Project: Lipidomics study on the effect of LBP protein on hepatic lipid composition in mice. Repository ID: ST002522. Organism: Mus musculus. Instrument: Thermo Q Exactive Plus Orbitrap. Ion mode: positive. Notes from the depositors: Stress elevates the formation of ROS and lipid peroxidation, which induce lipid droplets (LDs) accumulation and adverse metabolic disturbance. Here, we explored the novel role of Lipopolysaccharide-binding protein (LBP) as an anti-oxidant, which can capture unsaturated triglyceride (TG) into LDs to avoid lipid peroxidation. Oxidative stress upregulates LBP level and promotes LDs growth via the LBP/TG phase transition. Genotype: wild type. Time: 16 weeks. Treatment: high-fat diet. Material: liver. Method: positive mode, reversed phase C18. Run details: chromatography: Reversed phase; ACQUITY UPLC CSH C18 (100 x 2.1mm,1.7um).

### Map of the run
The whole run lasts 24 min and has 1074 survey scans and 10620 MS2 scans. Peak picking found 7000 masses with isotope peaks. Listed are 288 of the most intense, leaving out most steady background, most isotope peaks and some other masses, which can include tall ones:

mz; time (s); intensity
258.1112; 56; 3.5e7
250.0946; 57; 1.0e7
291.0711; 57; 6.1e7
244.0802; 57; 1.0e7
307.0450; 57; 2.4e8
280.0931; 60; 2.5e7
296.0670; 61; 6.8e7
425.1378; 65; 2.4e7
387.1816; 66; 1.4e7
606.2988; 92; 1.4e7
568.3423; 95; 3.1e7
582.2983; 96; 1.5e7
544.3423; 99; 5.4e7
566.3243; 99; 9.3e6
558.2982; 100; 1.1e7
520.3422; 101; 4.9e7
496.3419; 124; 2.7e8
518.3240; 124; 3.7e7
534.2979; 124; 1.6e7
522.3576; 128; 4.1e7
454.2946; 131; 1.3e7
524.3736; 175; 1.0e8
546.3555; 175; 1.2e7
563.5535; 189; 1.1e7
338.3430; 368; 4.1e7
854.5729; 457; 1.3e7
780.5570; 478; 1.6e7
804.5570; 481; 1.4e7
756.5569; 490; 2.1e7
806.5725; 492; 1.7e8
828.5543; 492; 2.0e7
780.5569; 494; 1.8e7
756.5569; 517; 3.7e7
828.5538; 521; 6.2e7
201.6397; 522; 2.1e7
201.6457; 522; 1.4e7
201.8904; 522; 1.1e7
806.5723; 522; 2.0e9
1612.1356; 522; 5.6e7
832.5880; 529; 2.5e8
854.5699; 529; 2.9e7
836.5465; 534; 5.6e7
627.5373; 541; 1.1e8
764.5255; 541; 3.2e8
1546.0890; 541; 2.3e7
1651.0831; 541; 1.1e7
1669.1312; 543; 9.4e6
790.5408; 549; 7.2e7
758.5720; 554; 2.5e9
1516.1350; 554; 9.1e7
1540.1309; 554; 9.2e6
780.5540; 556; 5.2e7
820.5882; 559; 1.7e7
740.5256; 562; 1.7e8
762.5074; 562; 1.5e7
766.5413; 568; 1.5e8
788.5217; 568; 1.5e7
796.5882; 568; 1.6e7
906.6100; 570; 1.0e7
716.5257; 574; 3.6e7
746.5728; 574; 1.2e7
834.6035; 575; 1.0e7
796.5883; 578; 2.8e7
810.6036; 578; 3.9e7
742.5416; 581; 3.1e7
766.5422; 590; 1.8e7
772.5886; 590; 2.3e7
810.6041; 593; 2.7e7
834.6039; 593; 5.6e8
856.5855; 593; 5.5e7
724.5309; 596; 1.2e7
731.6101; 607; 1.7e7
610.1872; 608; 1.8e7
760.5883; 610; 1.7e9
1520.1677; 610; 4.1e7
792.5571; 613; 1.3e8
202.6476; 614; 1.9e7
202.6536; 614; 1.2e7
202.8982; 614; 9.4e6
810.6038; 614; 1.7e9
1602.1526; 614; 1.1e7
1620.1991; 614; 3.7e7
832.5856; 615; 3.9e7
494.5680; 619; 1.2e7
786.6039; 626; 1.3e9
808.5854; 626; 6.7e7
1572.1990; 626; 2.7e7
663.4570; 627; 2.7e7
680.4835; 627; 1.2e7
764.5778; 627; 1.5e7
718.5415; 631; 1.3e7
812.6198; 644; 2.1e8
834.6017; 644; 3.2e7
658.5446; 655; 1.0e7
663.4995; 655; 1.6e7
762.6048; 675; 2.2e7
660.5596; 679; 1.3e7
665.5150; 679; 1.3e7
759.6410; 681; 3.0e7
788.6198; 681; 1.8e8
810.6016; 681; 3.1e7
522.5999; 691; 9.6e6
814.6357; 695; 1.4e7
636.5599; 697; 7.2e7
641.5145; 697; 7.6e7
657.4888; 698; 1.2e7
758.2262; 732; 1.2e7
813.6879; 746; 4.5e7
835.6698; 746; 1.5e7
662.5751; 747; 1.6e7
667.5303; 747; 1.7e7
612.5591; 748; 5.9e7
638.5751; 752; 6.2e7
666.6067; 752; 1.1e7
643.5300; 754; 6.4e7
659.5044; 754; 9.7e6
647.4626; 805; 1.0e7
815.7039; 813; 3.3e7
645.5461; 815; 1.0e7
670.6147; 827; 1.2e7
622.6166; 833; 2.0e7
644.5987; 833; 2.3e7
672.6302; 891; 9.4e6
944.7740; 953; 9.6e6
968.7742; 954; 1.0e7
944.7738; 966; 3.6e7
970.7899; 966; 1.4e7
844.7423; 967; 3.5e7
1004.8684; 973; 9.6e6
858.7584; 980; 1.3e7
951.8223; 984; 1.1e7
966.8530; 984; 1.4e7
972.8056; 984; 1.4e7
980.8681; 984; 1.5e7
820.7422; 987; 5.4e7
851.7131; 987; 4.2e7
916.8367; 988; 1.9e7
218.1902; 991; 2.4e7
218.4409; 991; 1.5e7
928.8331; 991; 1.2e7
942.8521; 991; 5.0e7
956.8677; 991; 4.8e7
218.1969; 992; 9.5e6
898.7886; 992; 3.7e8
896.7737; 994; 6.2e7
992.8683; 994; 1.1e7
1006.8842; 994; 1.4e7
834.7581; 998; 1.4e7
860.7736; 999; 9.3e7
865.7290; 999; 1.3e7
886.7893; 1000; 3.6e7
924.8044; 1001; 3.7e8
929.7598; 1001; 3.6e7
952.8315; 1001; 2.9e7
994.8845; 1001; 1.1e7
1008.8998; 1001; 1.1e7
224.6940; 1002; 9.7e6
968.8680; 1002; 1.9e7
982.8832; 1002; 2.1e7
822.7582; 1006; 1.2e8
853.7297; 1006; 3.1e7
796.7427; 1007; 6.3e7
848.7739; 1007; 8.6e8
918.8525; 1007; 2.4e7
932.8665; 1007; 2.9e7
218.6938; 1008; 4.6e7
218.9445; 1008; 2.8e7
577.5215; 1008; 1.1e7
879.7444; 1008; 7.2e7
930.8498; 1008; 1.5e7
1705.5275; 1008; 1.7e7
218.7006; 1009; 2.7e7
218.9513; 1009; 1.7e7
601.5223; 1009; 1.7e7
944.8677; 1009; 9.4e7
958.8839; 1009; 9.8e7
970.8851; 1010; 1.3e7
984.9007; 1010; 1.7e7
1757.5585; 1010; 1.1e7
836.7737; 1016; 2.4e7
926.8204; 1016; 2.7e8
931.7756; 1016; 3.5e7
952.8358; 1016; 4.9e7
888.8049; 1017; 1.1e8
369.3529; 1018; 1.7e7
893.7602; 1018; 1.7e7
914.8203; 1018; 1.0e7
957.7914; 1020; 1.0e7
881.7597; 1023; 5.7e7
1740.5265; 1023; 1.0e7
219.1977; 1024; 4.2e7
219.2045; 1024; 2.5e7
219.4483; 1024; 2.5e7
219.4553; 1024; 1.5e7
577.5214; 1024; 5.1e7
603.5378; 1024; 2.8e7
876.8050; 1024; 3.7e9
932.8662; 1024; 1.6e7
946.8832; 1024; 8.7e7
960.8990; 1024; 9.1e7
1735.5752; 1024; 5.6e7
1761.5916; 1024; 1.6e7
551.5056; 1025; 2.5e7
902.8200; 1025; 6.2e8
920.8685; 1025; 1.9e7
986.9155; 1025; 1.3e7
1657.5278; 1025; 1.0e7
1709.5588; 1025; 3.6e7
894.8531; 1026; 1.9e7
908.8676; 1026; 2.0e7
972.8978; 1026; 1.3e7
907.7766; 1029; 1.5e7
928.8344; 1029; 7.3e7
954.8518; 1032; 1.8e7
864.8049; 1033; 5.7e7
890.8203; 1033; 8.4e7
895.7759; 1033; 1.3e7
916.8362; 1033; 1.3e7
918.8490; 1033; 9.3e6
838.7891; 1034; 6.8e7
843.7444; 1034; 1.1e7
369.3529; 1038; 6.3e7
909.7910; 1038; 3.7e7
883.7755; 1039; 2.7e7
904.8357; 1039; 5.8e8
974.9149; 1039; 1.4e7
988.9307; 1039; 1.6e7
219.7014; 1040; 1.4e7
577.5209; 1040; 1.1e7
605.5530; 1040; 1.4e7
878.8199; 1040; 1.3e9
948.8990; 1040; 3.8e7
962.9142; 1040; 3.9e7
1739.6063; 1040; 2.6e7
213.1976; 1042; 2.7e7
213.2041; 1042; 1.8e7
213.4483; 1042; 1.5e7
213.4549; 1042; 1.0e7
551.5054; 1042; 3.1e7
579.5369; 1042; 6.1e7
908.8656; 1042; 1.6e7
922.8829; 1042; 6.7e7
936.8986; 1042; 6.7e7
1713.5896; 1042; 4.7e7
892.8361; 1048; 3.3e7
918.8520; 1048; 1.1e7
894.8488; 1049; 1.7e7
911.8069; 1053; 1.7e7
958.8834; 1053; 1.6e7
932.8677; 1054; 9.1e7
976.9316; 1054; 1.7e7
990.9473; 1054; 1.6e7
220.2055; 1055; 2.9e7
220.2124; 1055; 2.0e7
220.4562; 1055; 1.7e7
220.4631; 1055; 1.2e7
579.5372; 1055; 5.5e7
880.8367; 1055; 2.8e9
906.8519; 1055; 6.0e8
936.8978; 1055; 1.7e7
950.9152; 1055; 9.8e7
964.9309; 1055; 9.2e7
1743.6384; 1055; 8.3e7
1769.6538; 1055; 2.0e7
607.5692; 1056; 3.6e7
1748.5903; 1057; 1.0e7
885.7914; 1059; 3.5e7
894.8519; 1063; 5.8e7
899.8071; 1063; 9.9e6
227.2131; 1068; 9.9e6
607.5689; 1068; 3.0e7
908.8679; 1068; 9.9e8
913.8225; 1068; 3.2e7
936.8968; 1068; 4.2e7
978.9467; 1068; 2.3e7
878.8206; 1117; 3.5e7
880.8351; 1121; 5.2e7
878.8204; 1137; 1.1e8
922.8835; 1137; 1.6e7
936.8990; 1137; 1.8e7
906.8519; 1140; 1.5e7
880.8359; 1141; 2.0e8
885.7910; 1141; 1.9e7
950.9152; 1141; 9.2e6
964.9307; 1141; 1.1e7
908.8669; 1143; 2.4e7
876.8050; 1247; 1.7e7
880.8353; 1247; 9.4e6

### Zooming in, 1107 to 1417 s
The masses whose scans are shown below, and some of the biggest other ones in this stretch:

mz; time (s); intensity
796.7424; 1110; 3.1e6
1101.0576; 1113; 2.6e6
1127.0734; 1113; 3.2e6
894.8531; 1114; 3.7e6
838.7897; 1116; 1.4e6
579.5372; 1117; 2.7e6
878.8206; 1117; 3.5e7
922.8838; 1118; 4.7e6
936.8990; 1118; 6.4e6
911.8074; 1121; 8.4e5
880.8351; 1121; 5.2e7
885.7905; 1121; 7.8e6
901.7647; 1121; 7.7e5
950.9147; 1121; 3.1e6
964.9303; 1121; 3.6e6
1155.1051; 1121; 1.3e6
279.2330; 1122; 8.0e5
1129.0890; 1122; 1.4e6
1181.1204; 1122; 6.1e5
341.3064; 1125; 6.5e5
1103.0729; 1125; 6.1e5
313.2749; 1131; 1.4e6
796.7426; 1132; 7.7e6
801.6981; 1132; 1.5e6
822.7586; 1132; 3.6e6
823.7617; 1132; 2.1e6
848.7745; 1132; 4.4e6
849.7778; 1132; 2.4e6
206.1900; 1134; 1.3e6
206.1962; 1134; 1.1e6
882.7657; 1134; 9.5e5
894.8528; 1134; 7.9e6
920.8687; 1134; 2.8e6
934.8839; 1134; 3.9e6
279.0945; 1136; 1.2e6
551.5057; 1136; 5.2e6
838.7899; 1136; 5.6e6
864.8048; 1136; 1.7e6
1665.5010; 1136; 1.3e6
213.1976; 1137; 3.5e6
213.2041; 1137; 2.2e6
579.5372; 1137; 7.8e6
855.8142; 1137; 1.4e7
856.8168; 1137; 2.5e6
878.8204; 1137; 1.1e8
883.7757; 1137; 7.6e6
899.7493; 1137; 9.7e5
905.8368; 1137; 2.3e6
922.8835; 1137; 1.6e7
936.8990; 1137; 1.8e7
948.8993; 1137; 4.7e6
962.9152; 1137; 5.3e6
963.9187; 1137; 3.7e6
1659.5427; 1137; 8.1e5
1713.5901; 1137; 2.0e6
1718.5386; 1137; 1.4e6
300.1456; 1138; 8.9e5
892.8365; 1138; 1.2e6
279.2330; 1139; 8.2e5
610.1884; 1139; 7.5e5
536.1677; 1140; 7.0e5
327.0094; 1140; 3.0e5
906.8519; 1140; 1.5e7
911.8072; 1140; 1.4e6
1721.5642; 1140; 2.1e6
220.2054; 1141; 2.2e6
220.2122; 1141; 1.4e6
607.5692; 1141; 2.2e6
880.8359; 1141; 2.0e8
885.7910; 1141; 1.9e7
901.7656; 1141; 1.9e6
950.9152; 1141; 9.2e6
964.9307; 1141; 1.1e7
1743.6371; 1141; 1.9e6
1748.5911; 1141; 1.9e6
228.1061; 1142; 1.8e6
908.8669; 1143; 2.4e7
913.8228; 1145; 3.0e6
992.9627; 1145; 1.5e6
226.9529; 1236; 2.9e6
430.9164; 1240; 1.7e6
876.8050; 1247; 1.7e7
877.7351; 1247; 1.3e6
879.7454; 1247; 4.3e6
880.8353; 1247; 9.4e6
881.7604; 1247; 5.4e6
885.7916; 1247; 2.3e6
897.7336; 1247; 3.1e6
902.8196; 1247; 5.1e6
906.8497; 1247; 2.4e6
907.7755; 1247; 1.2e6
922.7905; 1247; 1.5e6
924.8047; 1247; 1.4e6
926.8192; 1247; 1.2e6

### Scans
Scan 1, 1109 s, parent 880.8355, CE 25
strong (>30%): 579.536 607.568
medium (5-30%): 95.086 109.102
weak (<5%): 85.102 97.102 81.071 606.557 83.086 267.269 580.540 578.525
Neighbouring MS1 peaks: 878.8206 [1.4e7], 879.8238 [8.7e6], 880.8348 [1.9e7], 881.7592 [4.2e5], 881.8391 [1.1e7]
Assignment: Lipid: TG 52:0 (C55H106O6, [M+NH4]+).
Peak assignments: 109.102 C8H13+; 97.102 C7H13+; 95.086 C7H11+; 85.102 C6H13+; 83.086 C6H11+; 81.071 C6H9+

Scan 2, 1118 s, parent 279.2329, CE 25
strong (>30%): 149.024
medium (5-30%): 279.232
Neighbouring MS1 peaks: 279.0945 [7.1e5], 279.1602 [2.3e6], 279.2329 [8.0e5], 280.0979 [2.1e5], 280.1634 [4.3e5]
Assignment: Composition C18H31O2+; not identified further. This scan alone may not settle the call. Much of the strong signal is not assigned to this ion. The spectrum may be mixed.

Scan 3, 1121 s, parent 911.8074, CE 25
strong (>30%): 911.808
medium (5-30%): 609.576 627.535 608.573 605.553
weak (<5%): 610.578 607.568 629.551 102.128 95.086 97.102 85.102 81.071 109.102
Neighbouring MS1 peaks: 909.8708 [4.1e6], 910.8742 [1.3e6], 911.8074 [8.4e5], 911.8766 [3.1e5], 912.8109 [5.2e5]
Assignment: Best ion formula, uncertain: C57H108NaO6+. Likely class: Glycerolipids.
Peak assignments: 911.808 C57H108NaO6+ precursor; 629.551 C39H74NaO4+; 627.535 C39H72NaO4+; 607.568 C37H76NaO4+; 605.553 C37H74NaO4+; 109.102 C8H13+; 97.102 C7H13+; 95.086 C7H11+; 85.102 C6H13+; 81.071 C6H9+

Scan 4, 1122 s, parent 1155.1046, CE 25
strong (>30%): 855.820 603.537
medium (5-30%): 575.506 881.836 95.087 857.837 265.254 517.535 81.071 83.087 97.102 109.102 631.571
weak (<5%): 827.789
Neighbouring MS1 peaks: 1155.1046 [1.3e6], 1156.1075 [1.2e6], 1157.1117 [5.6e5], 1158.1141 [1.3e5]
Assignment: Composition C75H144NO6+; not identified further.

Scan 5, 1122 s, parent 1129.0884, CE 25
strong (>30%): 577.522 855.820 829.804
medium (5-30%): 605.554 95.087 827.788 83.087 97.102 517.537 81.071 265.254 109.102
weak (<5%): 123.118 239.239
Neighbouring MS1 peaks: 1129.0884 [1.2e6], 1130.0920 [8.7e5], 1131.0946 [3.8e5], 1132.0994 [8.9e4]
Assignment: Composition C73H142NO6+; not identified further.

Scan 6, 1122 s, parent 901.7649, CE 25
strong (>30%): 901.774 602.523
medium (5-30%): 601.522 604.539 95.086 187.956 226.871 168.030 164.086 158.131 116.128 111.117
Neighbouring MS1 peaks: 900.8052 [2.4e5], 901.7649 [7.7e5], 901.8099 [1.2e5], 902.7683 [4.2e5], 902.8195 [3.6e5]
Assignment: This mass peaks at the same time as that of scan 1, and the two masses fit one molecule, C55H106O6, as [M+NH4]+ there and [M+K]+ here. That would make the ion C55H106KO6+.

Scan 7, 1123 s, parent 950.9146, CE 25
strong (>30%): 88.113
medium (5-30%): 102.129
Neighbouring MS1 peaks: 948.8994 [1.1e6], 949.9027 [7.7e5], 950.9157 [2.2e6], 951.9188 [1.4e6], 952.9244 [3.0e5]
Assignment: Best ion formula, uncertain: C60H120NO6+.

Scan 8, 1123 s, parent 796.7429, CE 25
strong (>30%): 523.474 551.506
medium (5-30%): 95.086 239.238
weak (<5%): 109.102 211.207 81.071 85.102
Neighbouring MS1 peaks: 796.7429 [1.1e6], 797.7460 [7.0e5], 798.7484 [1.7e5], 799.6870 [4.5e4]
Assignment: triacylglycerol; TG 46:0; C49H94O6; [M+NH4]+.
Peak assignments: 239.238 C16H31O+; 211.207 C14H27O+; 109.102 C8H13+; 95.086 C7H11+; 85.102 C6H13+; 81.071 C6H9+

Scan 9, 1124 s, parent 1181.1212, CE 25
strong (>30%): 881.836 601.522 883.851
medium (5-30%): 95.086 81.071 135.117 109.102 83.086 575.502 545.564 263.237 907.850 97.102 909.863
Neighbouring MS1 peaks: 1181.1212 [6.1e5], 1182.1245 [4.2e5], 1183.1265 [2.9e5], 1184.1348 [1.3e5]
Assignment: Best ion formula, uncertain: C77H146NO6+.

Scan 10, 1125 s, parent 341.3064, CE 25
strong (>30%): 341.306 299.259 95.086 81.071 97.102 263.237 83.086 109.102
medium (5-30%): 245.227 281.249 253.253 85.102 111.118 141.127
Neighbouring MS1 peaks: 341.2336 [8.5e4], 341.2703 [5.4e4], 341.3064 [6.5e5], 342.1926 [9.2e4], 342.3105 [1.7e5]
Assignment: Composition C21H41O3+; not identified further. Possibly formed in the source.
Peak assignments: 341.306 C21H41O3+ precursor; 111.118 C8H15+; 109.102 C8H13+; 97.102 C7H13+; 95.086 C7H11+; 85.102 C6H13+; 83.086 C6H11+; 81.071 C6H9+

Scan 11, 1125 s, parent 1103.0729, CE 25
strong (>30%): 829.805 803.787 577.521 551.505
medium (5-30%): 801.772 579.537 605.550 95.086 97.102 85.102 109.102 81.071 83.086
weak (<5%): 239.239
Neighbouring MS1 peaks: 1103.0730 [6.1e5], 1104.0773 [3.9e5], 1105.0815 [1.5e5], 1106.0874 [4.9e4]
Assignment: Fragments with one fitting formula: 109.102 C8H13+, 97.102 C7H13+, 95.086 C7H11+, 85.102 C6H13+, 83.086 C6H11+, 81.071 C6H9+.

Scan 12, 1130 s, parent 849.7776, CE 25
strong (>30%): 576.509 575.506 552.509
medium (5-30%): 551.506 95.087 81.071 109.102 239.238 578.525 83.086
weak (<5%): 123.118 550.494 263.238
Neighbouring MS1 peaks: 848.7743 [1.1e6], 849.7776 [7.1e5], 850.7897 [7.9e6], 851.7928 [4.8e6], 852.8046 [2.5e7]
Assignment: Composition C53H102NO6+; not identified further. The selected precursor is its M+1 isotope peak.

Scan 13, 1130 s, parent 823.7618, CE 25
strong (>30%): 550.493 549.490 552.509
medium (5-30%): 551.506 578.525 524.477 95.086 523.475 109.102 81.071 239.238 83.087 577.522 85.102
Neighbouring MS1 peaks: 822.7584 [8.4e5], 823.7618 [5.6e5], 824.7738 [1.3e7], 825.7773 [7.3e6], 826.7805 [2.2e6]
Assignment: Composition C51H100NO6+; not identified further. The selected precursor is its M+1 isotope peak.

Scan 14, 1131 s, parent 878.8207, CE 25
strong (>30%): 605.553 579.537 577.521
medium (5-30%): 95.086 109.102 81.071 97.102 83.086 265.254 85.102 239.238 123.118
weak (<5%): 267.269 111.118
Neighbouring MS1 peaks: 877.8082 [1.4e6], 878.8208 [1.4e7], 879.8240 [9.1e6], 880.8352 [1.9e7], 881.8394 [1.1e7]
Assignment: [M+NH4]+ of TG 52:1, C55H104O6 (rule-based lipid annotation).
Peak assignments: 123.118 C9H15+; 111.118 C8H15+; 109.102 C8H13+; 97.102 C7H13+; 95.086 C7H11+; 85.102 C6H13+; 83.086 C6H11+; 81.071 C6H9+

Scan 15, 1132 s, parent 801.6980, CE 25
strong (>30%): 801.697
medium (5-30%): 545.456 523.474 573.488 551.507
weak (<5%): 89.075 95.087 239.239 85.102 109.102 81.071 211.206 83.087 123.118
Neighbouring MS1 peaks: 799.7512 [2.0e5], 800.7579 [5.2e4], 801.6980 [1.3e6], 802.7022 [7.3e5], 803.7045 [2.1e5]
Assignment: Comes out with scan 8, and together they fit one molecule, C49H94O6, as [M+NH4]+ there and [M+Na]+ here. That would make the ion C49H94NaO6+.
Peak assignments: 801.697 C49H94NaO6+ precursor; 573.488 C35H66NaO4+; 523.474 C31H64NaO4+; 239.239 C16H31O+; 123.118 C9H15+; 109.102 C8H13+; 95.087 C7H11+; 85.102 C6H13+; 83.087 C6H11+; 81.071 C6H9+

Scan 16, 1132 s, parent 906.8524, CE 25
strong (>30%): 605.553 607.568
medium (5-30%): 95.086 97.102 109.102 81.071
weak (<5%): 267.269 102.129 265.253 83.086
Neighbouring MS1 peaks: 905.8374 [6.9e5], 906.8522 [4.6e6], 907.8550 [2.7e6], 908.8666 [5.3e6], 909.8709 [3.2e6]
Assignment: [M+NH4]+ of TG 54:1, C57H108O6 (rule-based lipid annotation).
Peak assignments: 109.102 C8H13+; 102.129 C6H16N+; 97.102 C7H13+; 95.086 C7H11+; 83.086 C6H11+; 81.071 C6H9+

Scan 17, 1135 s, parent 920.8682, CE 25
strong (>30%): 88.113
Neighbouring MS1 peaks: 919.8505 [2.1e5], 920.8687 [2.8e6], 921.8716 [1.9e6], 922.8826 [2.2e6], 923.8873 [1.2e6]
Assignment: Composition C58H114NO6+; not identified further. This scan alone may not settle the call.

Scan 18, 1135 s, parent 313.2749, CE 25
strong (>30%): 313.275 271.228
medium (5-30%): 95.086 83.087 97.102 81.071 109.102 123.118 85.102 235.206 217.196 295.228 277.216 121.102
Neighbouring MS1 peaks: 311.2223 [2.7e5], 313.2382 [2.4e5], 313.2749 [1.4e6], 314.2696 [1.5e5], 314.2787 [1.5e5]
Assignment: Composition C19H37O3+; not identified further.
Peak assignments: 313.275 C19H37O3+ precursor; 123.118 C9H15+; 121.102 C9H13+; 109.102 C8H13+; 97.102 C7H13+; 95.086 C7H11+; 85.102 C6H13+; 83.087 C6H11+; 81.071 C6H9+

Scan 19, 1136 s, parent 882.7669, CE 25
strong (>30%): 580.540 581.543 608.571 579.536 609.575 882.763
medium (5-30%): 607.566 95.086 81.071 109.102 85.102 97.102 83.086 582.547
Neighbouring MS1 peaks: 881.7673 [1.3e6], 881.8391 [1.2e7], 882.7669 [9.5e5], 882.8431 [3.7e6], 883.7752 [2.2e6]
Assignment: Best ion formula, uncertain: C55H102NaO6+. The selected precursor is its M+1 isotope peak. The spectrum may be mixed.

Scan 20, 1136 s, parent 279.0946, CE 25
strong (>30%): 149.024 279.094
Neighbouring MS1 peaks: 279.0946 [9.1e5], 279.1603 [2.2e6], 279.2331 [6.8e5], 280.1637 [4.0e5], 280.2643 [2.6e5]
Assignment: Best ion formula, uncertain: C18H16OP+. This scan alone may not settle the call. Much of the strong signal is not assigned to this ion. The spectrum may be mixed.

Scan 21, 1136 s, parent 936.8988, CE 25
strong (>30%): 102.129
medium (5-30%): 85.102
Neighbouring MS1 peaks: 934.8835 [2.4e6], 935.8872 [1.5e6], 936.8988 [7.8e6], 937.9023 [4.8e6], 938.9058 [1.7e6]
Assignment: Composition C59H118NO6+; not identified further. Likely class: Glycerolipids.
Peak assignments: 85.102 C6H13+

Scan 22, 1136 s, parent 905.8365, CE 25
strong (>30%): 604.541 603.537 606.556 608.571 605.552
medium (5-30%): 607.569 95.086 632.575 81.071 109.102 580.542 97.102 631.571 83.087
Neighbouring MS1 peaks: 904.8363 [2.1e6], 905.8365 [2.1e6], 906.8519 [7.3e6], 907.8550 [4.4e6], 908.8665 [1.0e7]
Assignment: Composition C57H110NO6+; not identified further. The selected precursor is its M+1 isotope peak.

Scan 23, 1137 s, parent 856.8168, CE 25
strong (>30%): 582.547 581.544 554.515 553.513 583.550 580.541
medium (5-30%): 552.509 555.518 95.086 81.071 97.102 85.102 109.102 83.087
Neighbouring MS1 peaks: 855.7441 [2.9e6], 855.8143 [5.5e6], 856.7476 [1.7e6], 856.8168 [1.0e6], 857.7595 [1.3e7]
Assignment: Fragments with one fitting formula: 109.102 C8H13+, 97.102 C7H13+, 95.086 C7H11+, 85.102 C6H13+, 83.087 C6H11+, 81.071 C6H9+. The spectrum may be mixed.

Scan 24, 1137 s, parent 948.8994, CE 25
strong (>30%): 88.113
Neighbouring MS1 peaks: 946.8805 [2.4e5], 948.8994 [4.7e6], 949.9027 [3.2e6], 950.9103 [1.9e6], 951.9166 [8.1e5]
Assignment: Best ion formula, uncertain: C60H118NO6+.

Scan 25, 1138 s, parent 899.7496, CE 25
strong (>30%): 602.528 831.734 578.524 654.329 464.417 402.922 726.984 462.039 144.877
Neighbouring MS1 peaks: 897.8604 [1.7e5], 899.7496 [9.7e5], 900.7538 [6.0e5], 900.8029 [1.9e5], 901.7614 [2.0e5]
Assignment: Composition C55H104KO6+; not identified further. This ion alone may not settle the call.

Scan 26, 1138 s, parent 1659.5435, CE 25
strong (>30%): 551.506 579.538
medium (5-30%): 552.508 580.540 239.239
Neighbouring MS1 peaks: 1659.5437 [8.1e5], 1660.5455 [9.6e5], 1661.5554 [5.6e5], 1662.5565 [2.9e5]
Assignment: Composition C104H204NO12+; not identified further. This ion alone may not settle the call. Much of the strong signal is not assigned to this ion.

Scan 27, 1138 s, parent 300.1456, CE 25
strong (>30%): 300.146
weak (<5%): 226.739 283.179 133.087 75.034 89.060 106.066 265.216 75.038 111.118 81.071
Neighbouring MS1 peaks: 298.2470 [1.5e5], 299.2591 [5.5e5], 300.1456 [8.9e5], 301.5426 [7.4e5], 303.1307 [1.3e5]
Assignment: Best ion formula, uncertain: C14H22NO6+. The call may need more than this one scan.

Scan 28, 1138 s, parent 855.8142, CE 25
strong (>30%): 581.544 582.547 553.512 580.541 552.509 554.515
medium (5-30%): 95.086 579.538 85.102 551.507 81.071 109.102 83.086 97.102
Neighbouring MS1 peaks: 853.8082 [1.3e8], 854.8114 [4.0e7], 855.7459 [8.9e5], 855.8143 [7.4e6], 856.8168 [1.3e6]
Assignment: Composition C52H107N2O6+; not identified further. This ion alone may not settle the call.

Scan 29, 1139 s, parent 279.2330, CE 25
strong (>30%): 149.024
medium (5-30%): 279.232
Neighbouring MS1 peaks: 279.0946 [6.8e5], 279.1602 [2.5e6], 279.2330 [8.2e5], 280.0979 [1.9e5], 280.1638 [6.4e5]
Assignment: Composition C18H31O2+; not identified further. This scan alone may not settle the call. Much of the strong signal is not assigned to this ion. The spectrum may be mixed.

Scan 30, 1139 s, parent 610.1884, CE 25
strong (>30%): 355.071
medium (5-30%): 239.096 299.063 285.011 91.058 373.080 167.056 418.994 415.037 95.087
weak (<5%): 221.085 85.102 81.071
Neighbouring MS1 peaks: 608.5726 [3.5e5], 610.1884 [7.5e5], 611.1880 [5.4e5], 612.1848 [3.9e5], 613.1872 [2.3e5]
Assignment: Reads as siloxane background ion.

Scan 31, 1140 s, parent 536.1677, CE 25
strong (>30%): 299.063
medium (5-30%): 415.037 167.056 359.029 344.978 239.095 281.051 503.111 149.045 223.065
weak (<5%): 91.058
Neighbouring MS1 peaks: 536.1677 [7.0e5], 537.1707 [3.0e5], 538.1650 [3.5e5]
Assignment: Reads as siloxane background ion.

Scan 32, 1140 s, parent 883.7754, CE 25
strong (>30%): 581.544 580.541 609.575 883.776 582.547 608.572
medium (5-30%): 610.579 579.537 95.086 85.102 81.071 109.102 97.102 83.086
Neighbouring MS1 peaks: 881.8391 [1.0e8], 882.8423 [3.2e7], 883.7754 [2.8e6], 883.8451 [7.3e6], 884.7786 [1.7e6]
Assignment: Comes out with scan 14, and together they fit one molecule, C55H104O6, as [M+NH4]+ there and [M+Na]+ here. So this ion is probably C55H104NaO6+.

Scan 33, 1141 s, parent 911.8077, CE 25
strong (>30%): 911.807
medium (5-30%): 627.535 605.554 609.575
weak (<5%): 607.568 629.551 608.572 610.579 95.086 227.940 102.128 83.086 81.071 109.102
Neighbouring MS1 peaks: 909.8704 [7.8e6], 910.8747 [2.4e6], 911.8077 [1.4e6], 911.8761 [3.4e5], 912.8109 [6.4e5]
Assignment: Elutes with scan 16, and together they fit one molecule, C57H108O6, as [M+NH4]+ there and [M+Na]+ here. So this ion is probably C57H108NaO6+.
Peak assignments: 911.807 C57H108NaO6+ precursor; 629.551 C39H74NaO4+; 627.535 C39H72NaO4+; 607.568 C37H76NaO4+; 109.102 C8H13+; 95.086 C7H11+; 83.086 C6H11+; 81.071 C6H9+

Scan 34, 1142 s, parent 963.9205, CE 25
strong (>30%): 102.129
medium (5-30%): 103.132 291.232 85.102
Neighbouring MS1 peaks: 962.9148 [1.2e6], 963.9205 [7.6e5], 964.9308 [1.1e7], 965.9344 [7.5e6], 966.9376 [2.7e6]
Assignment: Composition C61H120NO6+; not identified further. Likely class: Glycerolipids. The selected precursor is its M+1 isotope peak.

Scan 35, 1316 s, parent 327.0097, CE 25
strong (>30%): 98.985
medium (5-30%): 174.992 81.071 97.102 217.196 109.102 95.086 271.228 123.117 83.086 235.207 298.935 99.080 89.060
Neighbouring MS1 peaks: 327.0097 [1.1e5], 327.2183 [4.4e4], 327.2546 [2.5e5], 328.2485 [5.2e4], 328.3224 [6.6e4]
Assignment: Composition C9H19Cl3O4P+; not identified further. Likely class: Organic phosphoric acids and derivatives.
Peak assignments: 123.117 C9H15+; 109.102 C8H13+; 99.080 C6H11O+; 97.102 C7H13+; 95.086 C7H11+; 83.086 C6H11+; 81.071 C6H9+

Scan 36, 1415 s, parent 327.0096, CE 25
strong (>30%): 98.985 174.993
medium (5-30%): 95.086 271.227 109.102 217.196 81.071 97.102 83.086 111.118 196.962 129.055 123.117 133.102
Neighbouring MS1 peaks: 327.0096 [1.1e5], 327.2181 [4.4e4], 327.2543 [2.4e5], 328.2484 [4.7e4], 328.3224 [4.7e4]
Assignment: Composition C9H19Cl3O4P+; not identified further. The spectrum may be mixed.

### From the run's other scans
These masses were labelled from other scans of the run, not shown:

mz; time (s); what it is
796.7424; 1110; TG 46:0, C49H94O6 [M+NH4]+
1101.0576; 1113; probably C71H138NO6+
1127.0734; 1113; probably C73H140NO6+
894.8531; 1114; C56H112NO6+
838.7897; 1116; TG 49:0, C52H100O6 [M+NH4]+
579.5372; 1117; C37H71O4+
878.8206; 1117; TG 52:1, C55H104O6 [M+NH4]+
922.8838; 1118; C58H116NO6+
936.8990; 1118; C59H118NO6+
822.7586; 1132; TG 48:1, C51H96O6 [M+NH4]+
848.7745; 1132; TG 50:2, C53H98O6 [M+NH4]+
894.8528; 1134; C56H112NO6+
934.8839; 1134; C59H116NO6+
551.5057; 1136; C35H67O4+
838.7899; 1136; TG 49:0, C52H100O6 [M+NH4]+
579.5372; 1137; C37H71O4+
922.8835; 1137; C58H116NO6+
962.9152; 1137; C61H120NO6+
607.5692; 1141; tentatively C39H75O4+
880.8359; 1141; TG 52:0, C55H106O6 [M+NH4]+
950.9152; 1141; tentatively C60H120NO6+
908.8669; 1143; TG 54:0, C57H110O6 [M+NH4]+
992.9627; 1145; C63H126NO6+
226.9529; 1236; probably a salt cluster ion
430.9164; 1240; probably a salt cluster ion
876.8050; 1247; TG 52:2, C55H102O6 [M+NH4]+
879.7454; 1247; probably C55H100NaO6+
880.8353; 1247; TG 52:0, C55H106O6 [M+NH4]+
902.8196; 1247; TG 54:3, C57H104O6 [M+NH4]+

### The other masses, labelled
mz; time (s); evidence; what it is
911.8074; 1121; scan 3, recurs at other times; tentatively C57H108NaO6+ (perhaps background, or a peak's tail)
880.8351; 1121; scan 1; TG 52:0, C55H106O6 [M+NH4]+
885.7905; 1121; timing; probably [M+Na]+ of the molecule that gives 880.8351 (TG 52:0)
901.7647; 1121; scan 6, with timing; probably [M+K]+ of the molecule that gives 880.8351 (TG 52:0)
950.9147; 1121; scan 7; tentatively C60H120NO6+
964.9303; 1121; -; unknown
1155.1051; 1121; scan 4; probably C75H144NO6+
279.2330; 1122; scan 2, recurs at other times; probably C18H31O2+ (the spectrum may be mixed) (perhaps background, or a peak's tail)
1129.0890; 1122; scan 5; probably C73H142NO6+
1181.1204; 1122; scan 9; tentatively C77H146NO6+
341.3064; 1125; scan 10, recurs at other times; C21H41O3+ (perhaps background, or a peak's tail)
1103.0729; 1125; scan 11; unknown
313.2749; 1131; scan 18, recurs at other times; C19H37O3+ (perhaps background, or a peak's tail)
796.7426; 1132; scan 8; TG 46:0, C49H94O6 [M+NH4]+
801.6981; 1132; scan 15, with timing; probably [M+Na]+ of the molecule that gives 796.7426 (TG 46:0)
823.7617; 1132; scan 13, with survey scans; probably an isotope peak of 822.7586
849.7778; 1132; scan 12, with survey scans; probably an isotope peak of 848.7745
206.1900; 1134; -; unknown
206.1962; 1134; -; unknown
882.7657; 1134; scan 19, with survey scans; probably an isotope peak of 881.7640
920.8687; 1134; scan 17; probably C58H114NO6+
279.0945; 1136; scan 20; tentatively C18H16OP+ (the spectrum may be mixed)
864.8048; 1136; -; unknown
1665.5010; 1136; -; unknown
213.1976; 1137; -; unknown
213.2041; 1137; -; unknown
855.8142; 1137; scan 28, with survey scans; probably an isotope peak of 852.8049, and not the ion that its scan alone suggests
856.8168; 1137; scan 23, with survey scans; probably an isotope peak of 852.8049
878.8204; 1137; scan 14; TG 52:1, C55H104O6 [M+NH4]+
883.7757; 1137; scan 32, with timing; probably [M+Na]+ of the molecule that gives 878.8204 (TG 52:1)
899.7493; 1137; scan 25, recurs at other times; probably C55H104KO6+ (perhaps background, or a peak's tail)
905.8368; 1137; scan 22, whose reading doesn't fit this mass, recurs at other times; unknown (perhaps background, or a peak's tail)
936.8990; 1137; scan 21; C59H118NO6+
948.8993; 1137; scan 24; tentatively C60H118NO6+
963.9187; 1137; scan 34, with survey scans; probably an isotope peak of 962.9152
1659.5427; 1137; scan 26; probably C104H204NO12+ (the spectrum may be mixed)
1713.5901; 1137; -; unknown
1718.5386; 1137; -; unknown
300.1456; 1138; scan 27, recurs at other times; tentatively C14H22NO6+ (perhaps background, or a peak's tail)
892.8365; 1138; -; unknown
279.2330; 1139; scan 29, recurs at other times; probably C18H31O2+ (the spectrum may be mixed) (perhaps background, or a peak's tail)
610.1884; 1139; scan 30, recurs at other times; probably a siloxane background ion (perhaps background, or a peak's tail)
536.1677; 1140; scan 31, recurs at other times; probably a siloxane background ion (perhaps background, or a peak's tail)
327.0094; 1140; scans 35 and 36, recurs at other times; C9H19Cl3O4P+ (perhaps background, or a peak's tail)
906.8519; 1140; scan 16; TG 54:1, C57H108O6 [M+NH4]+
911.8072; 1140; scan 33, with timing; probably [M+Na]+ of the molecule that gives 906.8519 (TG 54:1)
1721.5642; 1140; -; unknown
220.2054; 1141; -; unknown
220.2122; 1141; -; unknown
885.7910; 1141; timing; probably [M+Na]+ of the molecule that gives 880.8359 (TG 52:0)
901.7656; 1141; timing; probably [M+K]+ of the molecule that gives 880.8359 (TG 52:0)
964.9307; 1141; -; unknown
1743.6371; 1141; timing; probably [2M+NH4]+ of the molecule that gives 880.8359 (TG 52:0)
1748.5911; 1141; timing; probably [2M+Na]+ of the molecule that gives 880.8359 (TG 52:0)
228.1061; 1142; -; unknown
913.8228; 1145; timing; probably [M+Na]+ of the molecule that gives 908.8669 (TG 54:0)
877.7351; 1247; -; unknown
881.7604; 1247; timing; probably [M+Na]+ of the molecule that gives 876.8050 (TG 52:2)
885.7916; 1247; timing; probably [M+Na]+ of the molecule that gives 880.8353 (TG 52:0)
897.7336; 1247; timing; probably [M+K]+ of the molecule that gives 876.8050 (TG 52:2)
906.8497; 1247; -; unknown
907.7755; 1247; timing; probably [M+2Na-H]+ of the molecule that gives 880.8353 (TG 52:0)
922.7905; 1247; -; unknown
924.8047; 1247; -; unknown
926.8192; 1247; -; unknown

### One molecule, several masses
- At 1121 s, 3 masses probably come from one molecule, TG 52:0 (C55H106O6): 880.8351 [M+NH4]+, 885.7905 [M+Na]+ and 901.7647 [M+K]+.
- At 1132 s, 2 masses probably come from one molecule, TG 46:0 (C49H94O6): 796.7426 [M+NH4]+ and 801.6981 [M+Na]+.
- At 1137 s, 2 masses probably come from one molecule, TG 52:1 (C55H104O6): 878.8204 [M+NH4]+ and 883.7757 [M+Na]+.
- At 1140 s, 2 masses probably come from one molecule, TG 54:1 (C57H108O6): 906.8519 [M+NH4]+ and 911.8072 [M+Na]+.
- At 1141 s, 5 masses probably come from one molecule, TG 52:0 (C55H106O6): 880.8359 [M+NH4]+, 885.7910 [M+Na]+, 901.7656 [M+K]+, 1748.5911 [2M+Na]+ and 1743.6371 [2M+NH4]+.
- At 1143 s, 2 masses probably come from one molecule, TG 54:0 (C57H110O6): 908.8669 [M+NH4]+ and 913.8228 [M+Na]+.
- At 1247 s, 3 masses probably come from one molecule, TG 52:2 (C55H102O6): 876.8050 [M+NH4]+, 881.7604 [M+Na]+ and 897.7336 [M+K]+.
- At 1247 s, 3 masses probably come from one molecule, TG 52:0 (C55H106O6): 880.8353 [M+NH4]+, 885.7916 [M+Na]+ and 907.7755 [M+2Na-H]+.